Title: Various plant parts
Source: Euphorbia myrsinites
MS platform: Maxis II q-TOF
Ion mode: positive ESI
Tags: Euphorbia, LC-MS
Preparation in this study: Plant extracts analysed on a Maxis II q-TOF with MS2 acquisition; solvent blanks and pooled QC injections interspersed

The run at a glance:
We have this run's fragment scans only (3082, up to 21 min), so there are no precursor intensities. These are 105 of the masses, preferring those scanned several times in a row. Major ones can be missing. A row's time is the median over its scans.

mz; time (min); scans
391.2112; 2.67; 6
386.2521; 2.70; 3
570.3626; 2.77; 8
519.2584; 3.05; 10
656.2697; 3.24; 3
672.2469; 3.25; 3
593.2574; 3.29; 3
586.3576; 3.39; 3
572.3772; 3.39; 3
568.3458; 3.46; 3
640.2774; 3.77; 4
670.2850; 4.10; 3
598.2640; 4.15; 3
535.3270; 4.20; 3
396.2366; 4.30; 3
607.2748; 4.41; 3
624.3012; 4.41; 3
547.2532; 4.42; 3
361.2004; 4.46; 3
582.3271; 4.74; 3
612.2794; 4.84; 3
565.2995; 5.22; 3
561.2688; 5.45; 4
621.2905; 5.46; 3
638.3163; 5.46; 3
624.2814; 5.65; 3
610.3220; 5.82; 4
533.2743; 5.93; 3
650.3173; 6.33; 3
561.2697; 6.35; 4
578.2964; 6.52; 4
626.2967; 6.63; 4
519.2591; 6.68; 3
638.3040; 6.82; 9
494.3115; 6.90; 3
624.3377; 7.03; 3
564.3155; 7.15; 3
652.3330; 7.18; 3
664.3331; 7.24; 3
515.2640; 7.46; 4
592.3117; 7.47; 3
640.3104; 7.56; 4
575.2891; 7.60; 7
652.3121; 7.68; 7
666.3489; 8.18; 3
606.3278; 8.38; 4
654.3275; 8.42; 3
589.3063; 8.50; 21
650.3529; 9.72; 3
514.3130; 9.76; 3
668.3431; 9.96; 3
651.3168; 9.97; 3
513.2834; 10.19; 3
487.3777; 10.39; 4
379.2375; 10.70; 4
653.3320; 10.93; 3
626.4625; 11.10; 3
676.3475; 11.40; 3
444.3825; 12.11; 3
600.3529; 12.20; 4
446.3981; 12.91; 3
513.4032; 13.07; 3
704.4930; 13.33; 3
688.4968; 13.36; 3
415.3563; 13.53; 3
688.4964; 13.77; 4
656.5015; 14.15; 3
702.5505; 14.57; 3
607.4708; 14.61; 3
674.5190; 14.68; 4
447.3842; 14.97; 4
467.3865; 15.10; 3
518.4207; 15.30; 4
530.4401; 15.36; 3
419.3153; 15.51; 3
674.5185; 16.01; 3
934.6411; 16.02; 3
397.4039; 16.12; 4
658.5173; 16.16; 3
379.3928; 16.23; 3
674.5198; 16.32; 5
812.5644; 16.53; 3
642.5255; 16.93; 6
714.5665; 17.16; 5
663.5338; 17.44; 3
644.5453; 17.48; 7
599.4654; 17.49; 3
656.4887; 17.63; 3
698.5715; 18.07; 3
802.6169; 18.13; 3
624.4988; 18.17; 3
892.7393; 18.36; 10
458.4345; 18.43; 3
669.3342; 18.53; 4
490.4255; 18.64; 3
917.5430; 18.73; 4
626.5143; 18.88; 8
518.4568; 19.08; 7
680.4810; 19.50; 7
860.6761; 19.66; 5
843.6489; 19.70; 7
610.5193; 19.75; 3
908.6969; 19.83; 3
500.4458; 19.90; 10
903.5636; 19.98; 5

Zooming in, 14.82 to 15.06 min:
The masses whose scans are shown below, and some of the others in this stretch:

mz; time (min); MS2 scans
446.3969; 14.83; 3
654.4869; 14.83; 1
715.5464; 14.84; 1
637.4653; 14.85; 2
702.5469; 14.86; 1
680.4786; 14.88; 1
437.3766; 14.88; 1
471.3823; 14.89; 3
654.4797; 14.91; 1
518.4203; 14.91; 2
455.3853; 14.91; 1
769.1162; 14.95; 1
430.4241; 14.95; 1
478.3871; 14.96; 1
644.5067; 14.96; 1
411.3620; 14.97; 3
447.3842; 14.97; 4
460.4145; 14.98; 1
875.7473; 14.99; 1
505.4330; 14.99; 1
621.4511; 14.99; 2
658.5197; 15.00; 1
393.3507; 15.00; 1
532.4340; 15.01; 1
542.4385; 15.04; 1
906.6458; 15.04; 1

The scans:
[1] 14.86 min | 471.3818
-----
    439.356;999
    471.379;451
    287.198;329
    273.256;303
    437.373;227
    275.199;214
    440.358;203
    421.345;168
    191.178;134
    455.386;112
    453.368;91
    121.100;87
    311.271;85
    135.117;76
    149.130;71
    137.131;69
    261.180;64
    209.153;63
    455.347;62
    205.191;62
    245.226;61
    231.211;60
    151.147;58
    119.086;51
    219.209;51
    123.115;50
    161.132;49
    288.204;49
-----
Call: Ion formula C31H51O3+; adduct and structure open.
Assigned peaks: 135.117 C10H15+; 151.147 C11H19+; 191.178 C14H23+; 209.153 C13H21O2+; 219.209 C16H27+; 231.211 C17H27+; 245.226 C18H29+; 273.256 C20H33+; 275.199 C18H27O2+; 287.198 C19H27O2+; 311.271 C23H35+; 421.345 C30H45O+; 439.356 C30H47O2+ loss of CH4O; 455.347 C30H47O3+ loss of CH4; 471.379 C31H51O3+ precursor

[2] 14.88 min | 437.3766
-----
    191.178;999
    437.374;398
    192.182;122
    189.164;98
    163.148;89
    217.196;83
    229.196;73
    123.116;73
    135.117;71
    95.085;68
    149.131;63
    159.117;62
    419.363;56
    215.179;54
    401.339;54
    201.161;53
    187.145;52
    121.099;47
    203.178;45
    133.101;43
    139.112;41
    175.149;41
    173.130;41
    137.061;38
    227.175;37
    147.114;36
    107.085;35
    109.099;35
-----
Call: Ion formula C31H49O+; adduct and structure open. Likely class: Prenol lipids.
Assigned peaks: 95.085 C7H11+; 123.116 C9H15+; 135.117 C10H15+; 139.112 C9H15O+; 159.117 C12H15+; 163.148 C12H19+; 189.164 C14H21+; 191.178 C14H23+; 203.178 C15H23+; 215.179 C16H23+; 419.363 C31H47+ loss of H2O; 437.374 C31H49O+ precursor

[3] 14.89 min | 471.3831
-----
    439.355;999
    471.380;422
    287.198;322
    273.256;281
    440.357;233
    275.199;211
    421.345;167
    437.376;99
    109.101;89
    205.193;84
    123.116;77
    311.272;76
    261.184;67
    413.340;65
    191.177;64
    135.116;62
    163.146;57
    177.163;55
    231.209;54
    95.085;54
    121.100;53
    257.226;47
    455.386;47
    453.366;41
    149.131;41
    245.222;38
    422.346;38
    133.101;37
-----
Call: Likely formula C31H50O3 ([M+H]+, ion C31H51O3+).
Assigned peaks: 95.085 C7H11+; 109.101 C8H13+; 123.116 C9H15+; 135.116 C10H15+; 163.146 C12H19+; 177.163 C13H21+; 231.209 C17H27+; 257.226 C19H29+; 261.184 C17H25O2+; 273.256 C20H33+; 275.199 C18H27O2+; 287.198 C19H27O2+; 311.272 C23H35+; 413.340 C28H45O2+ loss of C3H6O; 421.345 C30H45O+; 439.355 C30H47O2+ loss of CH4O; 471.380 C31H51O3+ precursor

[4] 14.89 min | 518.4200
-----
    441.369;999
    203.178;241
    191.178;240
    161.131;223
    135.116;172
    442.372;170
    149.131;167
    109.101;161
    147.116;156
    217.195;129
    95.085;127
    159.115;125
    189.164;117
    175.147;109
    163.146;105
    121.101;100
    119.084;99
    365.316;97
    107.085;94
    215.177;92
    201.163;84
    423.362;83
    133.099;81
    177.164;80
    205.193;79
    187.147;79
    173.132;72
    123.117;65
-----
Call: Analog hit: a known compound | CC(=O)OC1CC(=O)C2(C)C(CCC3(C)C2CCC2C4(C)CCC(C(C)C)=C4CCC23C)C1(C)C | [M+NH4]+ | delta +18.0106 | +H2O. Ion formula C32H56NO4+. The scaffold is a hypothesis.
Assigned peaks: 95.085 C7H11+; 107.085 C8H11+; 109.101 C8H13+; 119.084 C9H11+; 123.117 C9H15+; 135.116 C10H15+; 147.116 C11H15+; 159.115 C12H15+; 173.132 C13H17+; 175.147 C13H19+; 177.164 C13H21+; 187.147 C14H19+; 189.164 C14H21+; 191.178 C14H23+; 201.163 C15H21+; 203.178 C15H23+; 215.177 C16H23+; 217.195 C16H25+; 423.362 C30H47O+; 441.369 C30H49O2+ loss of C2H7NO2

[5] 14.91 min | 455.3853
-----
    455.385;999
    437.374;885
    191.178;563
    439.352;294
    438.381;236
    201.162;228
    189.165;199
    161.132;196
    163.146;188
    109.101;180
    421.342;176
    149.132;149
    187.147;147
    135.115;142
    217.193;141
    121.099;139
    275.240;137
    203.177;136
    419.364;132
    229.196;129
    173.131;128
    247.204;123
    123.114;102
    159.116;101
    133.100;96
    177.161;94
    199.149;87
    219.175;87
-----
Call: Ion formula C31H51O2+; adduct and structure open.
Assigned peaks: 109.101 C8H13+; 159.116 C12H15+; 187.147 C14H19+; 191.178 C14H23+; 217.193 C16H25+; 247.204 C17H27O+; 419.364 C31H47+ loss of 2 H2O; 421.342 C30H45O+; 437.374 C31H49O+ loss of H2O; 438.381 C31H50O+•; 455.385 C31H51O2+ precursor

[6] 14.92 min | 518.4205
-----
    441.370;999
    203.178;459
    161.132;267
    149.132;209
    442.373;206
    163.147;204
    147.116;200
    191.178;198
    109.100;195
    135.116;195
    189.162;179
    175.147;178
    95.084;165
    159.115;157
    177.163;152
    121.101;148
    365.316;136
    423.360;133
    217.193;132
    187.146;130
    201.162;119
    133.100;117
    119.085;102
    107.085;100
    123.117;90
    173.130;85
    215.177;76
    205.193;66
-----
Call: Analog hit: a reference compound | CC(=O)OC1CC(=O)C2(C)C(CCC3(C)C2CCC2C4(C)CCC(C(C)C)=C4CCC23C)C1(C)C | [M+NH4]+ | delta +18.0106 | +H2O. Ion formula C32H56NO4+. Treat the relationship as a lead only.
Assigned peaks: 95.084 C7H11+; 107.085 C8H11+; 119.085 C9H11+; 123.117 C9H15+; 135.116 C10H15+; 147.116 C11H15+; 159.115 C12H15+; 163.147 C12H19+; 175.147 C13H19+; 177.163 C13H21+; 189.162 C14H21+; 191.178 C14H23+; 201.162 C15H21+; 203.178 C15H23+; 205.193 C15H25+; 217.193 C16H25+; 423.360 C30H47O+; 441.370 C30H49O2+ loss of C2H7NO2

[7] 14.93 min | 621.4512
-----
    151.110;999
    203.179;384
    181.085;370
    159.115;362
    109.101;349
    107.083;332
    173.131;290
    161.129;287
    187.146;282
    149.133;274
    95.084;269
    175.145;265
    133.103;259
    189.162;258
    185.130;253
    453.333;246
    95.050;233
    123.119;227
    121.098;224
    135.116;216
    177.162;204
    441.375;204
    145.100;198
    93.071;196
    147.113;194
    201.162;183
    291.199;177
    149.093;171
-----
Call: Ion formula probably C40H61O5+.
Assigned peaks: 109.101 C8H13+; 135.116 C10H15+; 145.100 C11H13+; 151.110 C10H15O+; 159.115 C12H15+; 173.131 C13H17+; 177.162 C13H21+; 181.085 C10H13O3+; 189.162 C14H21+; 201.162 C15H21+; 203.179 C15H23+; 453.333 C30H45O3+

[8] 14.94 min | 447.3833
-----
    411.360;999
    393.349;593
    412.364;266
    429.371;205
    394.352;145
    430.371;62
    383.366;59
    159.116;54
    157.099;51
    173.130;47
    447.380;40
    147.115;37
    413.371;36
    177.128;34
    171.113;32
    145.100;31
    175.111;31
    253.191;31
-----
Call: Level 3: related to the [M+H]+ ion of cholestan-6-oxo-3,5-diol (LMST01010126), CC(C)CCCC(C)C1CCC2C3CC(=O)C4(O)CC(O)CCC4(C)C3CCC12C, with +C2H4 (+28.0313 Da). Formula C29H50O3, [M+H]+. The scaffold is a hypothesis.
Assigned peaks: 145.100 C11H13+; 147.115 C11H15+; 157.099 C12H13+; 159.116 C12H15+; 175.111 C12H15O+; 383.366 C28H47+ loss of CH2O2 + H2O; 393.349 C29H45+ loss of 3 H2O; 411.360 C29H47O+ loss of 2 H2O; 429.371 C29H49O2+ loss of H2O; 447.380 C29H51O3+ precursor

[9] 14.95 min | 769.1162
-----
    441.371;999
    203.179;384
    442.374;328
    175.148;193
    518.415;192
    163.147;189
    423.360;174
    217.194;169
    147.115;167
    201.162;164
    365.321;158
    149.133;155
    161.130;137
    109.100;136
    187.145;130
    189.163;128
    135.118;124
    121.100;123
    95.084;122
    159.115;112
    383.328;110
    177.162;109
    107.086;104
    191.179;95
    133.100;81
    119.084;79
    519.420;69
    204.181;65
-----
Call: Fragments with one fitting formula: 163.147 C12H19+, 159.115 C12H15+, 119.084 C9H11+, 107.086 C8H11+. No formula scored well. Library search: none.

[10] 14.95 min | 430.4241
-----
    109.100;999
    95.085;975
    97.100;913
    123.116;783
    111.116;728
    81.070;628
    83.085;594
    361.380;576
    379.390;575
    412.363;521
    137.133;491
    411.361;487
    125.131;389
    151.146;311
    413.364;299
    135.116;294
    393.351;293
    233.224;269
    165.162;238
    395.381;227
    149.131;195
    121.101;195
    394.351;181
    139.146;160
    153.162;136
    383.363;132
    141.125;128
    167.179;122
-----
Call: Ion formula probably C26H56NO3+.
Assigned peaks: 81.070 C6H9+; 83.085 C6H11+; 95.085 C7H11+; 97.100 C7H13+; 109.100 C8H13+; 111.116 C8H15+; 123.116 C9H15+; 125.131 C9H17+; 135.116 C10H15+; 153.162 C11H21+; 167.179 C12H23+

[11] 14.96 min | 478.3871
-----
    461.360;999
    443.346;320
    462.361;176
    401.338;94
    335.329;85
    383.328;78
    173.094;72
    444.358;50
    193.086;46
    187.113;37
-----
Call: Likely formula C29H48O4 ([M+NH4]+, ion C29H52NO4+).
Assigned peaks: 193.086 C11H13O3+; 335.329 C23H43O+; 383.328 C27H43O+; 401.338 C27H45O2+ loss of C2H7NO2; 461.360 C29H49O4+ loss of NH3

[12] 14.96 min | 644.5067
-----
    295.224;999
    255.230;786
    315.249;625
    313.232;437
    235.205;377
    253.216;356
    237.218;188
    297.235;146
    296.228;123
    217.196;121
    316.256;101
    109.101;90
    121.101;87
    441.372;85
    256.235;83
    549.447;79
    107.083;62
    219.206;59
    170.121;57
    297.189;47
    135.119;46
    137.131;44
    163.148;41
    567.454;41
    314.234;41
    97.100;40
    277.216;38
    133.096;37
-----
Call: Fragments with one fitting formula: 109.101 C8H13+. No formula scored well. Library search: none.

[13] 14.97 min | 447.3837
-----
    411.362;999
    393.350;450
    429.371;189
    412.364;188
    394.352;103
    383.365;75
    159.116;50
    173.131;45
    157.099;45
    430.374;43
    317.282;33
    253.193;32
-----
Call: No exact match. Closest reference: cholestan-6-oxo-3,5-diol (LMST01010126), CC(C)CCCC(C)C1CCC2C3CC(=O)C4(O)CC(O)CCC4(C)C3CCC12C ([M+H]+ 419.3520), shifted by +28.0313 (+C2H4). That gives C29H50O3 ([M+H]+). The link is tentative.
Assigned peaks: 159.116 C12H15+; 173.131 C13H17+; 383.365 C28H47+ loss of CH2O2 + H2O; 393.350 C29H45+ loss of 3 H2O; 411.362 C29H47O+ loss of 2 H2O; 429.371 C29H49O2+ loss of H2O

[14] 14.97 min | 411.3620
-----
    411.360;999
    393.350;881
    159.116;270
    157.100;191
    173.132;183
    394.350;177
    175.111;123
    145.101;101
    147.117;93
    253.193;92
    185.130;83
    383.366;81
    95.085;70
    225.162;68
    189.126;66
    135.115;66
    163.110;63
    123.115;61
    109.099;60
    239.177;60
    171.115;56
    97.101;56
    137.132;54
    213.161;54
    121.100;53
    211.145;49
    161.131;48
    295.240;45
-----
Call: Ion formula C29H47O+; adduct and structure open. Likely class: Steroids and steroid derivatives.
Assigned peaks: 95.085 C7H11+; 97.101 C7H13+; 135.115 C10H15+; 137.132 C10H17+; 145.101 C11H13+; 147.117 C11H15+; 157.100 C12H13+; 159.116 C12H15+; 171.115 C13H15+; 173.132 C13H17+; 175.111 C12H15O+; 189.126 C13H17O+; 225.162 C17H21+; 239.177 C18H23+; 253.193 C19H25+; 295.240 C22H31+; 383.366 C28H47+ loss of CO; 393.350 C29H45+ loss of H2O; 411.360 C29H47O+ precursor

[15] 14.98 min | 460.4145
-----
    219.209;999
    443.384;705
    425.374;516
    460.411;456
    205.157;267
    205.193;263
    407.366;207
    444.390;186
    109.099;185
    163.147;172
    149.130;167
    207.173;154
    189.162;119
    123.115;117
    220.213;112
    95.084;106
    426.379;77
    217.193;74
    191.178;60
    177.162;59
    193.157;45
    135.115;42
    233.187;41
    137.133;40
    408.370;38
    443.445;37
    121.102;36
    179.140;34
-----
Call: Ion formula C30H54NO2+; adduct and structure open.
Assigned peaks: 135.115 C10H15+; 163.147 C12H19+; 177.162 C13H21+; 189.162 C14H21+; 191.178 C14H23+; 193.157 C13H21O+; 205.157 C14H21O+; 205.193 C15H25+; 207.173 C14H23O+; 217.193 C16H25+; 219.209 C16H27+; 407.366 C30H47+ loss of 2 H2O + NH3; 425.374 C30H49O+ loss of H2O + NH3; 443.384 C30H51O2+ loss of NH3; 460.411 C30H54NO2+ precursor

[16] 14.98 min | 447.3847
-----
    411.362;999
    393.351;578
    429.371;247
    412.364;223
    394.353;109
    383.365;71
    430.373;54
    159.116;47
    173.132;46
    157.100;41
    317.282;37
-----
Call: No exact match. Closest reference: cholestan-6-oxo-3,5-diol (LMST01010126), CC(C)CCCC(C)C1CCC2C3CC(=O)C4(O)CC(O)CCC4(C)C3CCC12C ([M+H]+ 419.3520), shifted by +28.0313 (+C2H4). Likely C29H50O3, observed as [M+H]+. The scaffold is a hypothesis.
Assigned peaks: 157.100 C12H13+; 159.116 C12H15+; 173.132 C13H17+; 383.365 C28H47+ loss of CH2O2 + H2O; 393.351 C29H45+ loss of 3 H2O; 411.362 C29H47O+ loss of 2 H2O; 429.371 C29H49O2+ loss of H2O

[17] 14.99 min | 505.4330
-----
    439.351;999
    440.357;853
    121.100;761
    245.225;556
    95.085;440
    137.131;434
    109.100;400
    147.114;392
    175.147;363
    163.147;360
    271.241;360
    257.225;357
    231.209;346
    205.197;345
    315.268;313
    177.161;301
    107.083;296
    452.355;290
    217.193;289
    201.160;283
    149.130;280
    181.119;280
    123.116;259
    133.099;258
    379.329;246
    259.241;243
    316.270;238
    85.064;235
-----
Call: Fragments with one fitting formula: 163.147 C12H19+, 137.131 C10H17+, 123.116 C9H15+, 109.100 C8H13+, 95.085 C7H11+. No formula scored well. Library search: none.

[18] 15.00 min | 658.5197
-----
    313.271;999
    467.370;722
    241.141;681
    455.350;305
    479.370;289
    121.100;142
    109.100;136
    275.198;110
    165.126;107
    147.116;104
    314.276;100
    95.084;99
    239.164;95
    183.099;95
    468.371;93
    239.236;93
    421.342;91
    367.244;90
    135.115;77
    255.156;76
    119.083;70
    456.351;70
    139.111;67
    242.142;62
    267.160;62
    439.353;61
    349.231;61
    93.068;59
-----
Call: Likely formula C37H68O8 ([M+NH4]+, ion C37H72NO8+).
Assigned peaks: 109.100 C8H13+; 135.115 C10H15+; 139.111 C9H15O+; 147.116 C11H15+; 165.126 C11H17O+; 239.164 C14H23O3+; 239.236 C16H31O+; 241.141 C13H21O4+; 255.156 C14H23O4+; 275.198 C18H27O2+; 313.271 C19H37O3+; 467.370 C28H51O5+

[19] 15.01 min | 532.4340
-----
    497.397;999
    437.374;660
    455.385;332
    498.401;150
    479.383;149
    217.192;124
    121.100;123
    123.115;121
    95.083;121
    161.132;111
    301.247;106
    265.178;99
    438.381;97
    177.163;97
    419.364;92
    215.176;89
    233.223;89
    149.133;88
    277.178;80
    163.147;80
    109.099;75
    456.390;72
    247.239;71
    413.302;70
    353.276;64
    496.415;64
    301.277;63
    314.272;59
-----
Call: Likely formula C33H54O4 ([M+NH4]+, ion C33H58NO4+).
Assigned peaks: 163.147 C12H19+; 177.163 C13H21+; 265.178 C16H25O3+; 277.178 C17H25O3+; 419.364 C31H47+; 437.374 C31H49O+; 455.385 C31H51O2+ loss of C2H7NO2; 496.415 C33H54NO2+ loss of 2 H2O; 497.397 C33H53O3+ loss of H2O + NH3

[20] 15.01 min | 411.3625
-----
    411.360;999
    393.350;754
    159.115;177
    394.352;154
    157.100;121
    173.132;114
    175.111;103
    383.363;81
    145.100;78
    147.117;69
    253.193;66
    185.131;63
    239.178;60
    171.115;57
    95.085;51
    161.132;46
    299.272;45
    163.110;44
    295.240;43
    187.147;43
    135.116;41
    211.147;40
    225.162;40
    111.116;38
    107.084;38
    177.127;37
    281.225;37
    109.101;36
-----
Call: Ion formula C29H47O+; adduct and structure open. Likely class: Steroids and steroid derivatives.
Assigned peaks: 95.085 C7H11+; 107.084 C8H11+; 109.101 C8H13+; 111.116 C8H15+; 135.116 C10H15+; 145.100 C11H13+; 147.117 C11H15+; 157.100 C12H13+; 159.115 C12H15+; 163.110 C11H15O+; 173.132 C13H17+; 175.111 C12H15O+; 177.127 C12H17O+; 185.131 C14H17+; 187.147 C14H19+; 211.147 C16H19+; 225.162 C17H21+; 239.178 C18H23+; 253.193 C19H25+; 281.225 C21H29+; 295.240 C22H31+; 299.272 C22H35+; 383.363 C28H47+ loss of CO; 393.350 C29H45+ loss of H2O; 411.360 C29H47O+ precursor

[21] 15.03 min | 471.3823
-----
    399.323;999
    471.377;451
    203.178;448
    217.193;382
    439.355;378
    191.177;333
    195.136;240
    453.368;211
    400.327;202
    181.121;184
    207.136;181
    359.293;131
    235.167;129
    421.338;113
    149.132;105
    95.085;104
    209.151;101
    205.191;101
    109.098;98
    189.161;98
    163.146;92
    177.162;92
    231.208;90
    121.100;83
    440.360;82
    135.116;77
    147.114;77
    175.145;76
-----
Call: Likely formula C31H50O3 ([M+H]+, ion C31H51O3+). Likely class: Prenol lipids.
Chance of each structure for C31H50O3 [M+H]+: C=C(C)C1CCC2(C(=O)O)CCC3(C)C(CCC4C5(C)CCC(OC)C(C)(C)C5CCC43C)C12 0.17; Betulinic acid methyl ester, C=C(C)C1CCC2(C(=O)OC)CCC3(C)C(CCC4C5(C)CCC(O)C(C)(C)C5CCC43C)C12 0.06; C=C(C)C1CCC2(C)C(CCC3C4C5OCC4(CCC5(C)C)CCC32C)C1(C)CCC(=O)OC 0.05; other 0.72
Assigned peaks: 95.085 C7H11+; 135.116 C10H15+; 177.162 C13H21+; 181.121 C11H17O2+; 203.178 C15H23+; 207.136 C13H19O2+; 231.208 C17H27+; 235.167 C15H23O2+; 359.293 C24H39O2+; 399.323 C27H43O2+ loss of C4H8O; 439.355 C30H47O2+ loss of CH4O; 471.377 C31H51O3+ precursor

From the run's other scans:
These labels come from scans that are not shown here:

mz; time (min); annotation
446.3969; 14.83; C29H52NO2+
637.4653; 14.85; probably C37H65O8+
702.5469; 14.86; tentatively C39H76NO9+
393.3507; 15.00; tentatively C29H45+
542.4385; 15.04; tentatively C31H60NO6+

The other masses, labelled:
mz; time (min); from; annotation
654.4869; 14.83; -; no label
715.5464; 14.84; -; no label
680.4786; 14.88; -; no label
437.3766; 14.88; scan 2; C31H49O+
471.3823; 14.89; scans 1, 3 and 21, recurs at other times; probably C31H50O3 [M+H]+ (perhaps background, or a peak's tail)
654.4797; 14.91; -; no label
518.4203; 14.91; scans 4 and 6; C32H56NO4+
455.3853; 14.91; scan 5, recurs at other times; C31H51O2+ (perhaps background, or a peak's tail)
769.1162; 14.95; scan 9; no label
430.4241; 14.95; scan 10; tentatively C26H56NO3+
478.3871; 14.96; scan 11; probably C29H48O4 [M+NH4]+
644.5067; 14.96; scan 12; no label
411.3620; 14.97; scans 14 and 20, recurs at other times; C29H47O+ (perhaps background, or a peak's tail)
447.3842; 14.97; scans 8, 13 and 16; probably C29H50O3 [M+H]+
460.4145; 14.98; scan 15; C30H54NO2+
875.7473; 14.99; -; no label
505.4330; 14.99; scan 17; no label
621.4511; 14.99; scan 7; tentatively C40H61O5+
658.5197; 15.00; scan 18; probably C37H68O8 [M+NH4]+
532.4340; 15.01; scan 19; probably C33H54O4 [M+NH4]+
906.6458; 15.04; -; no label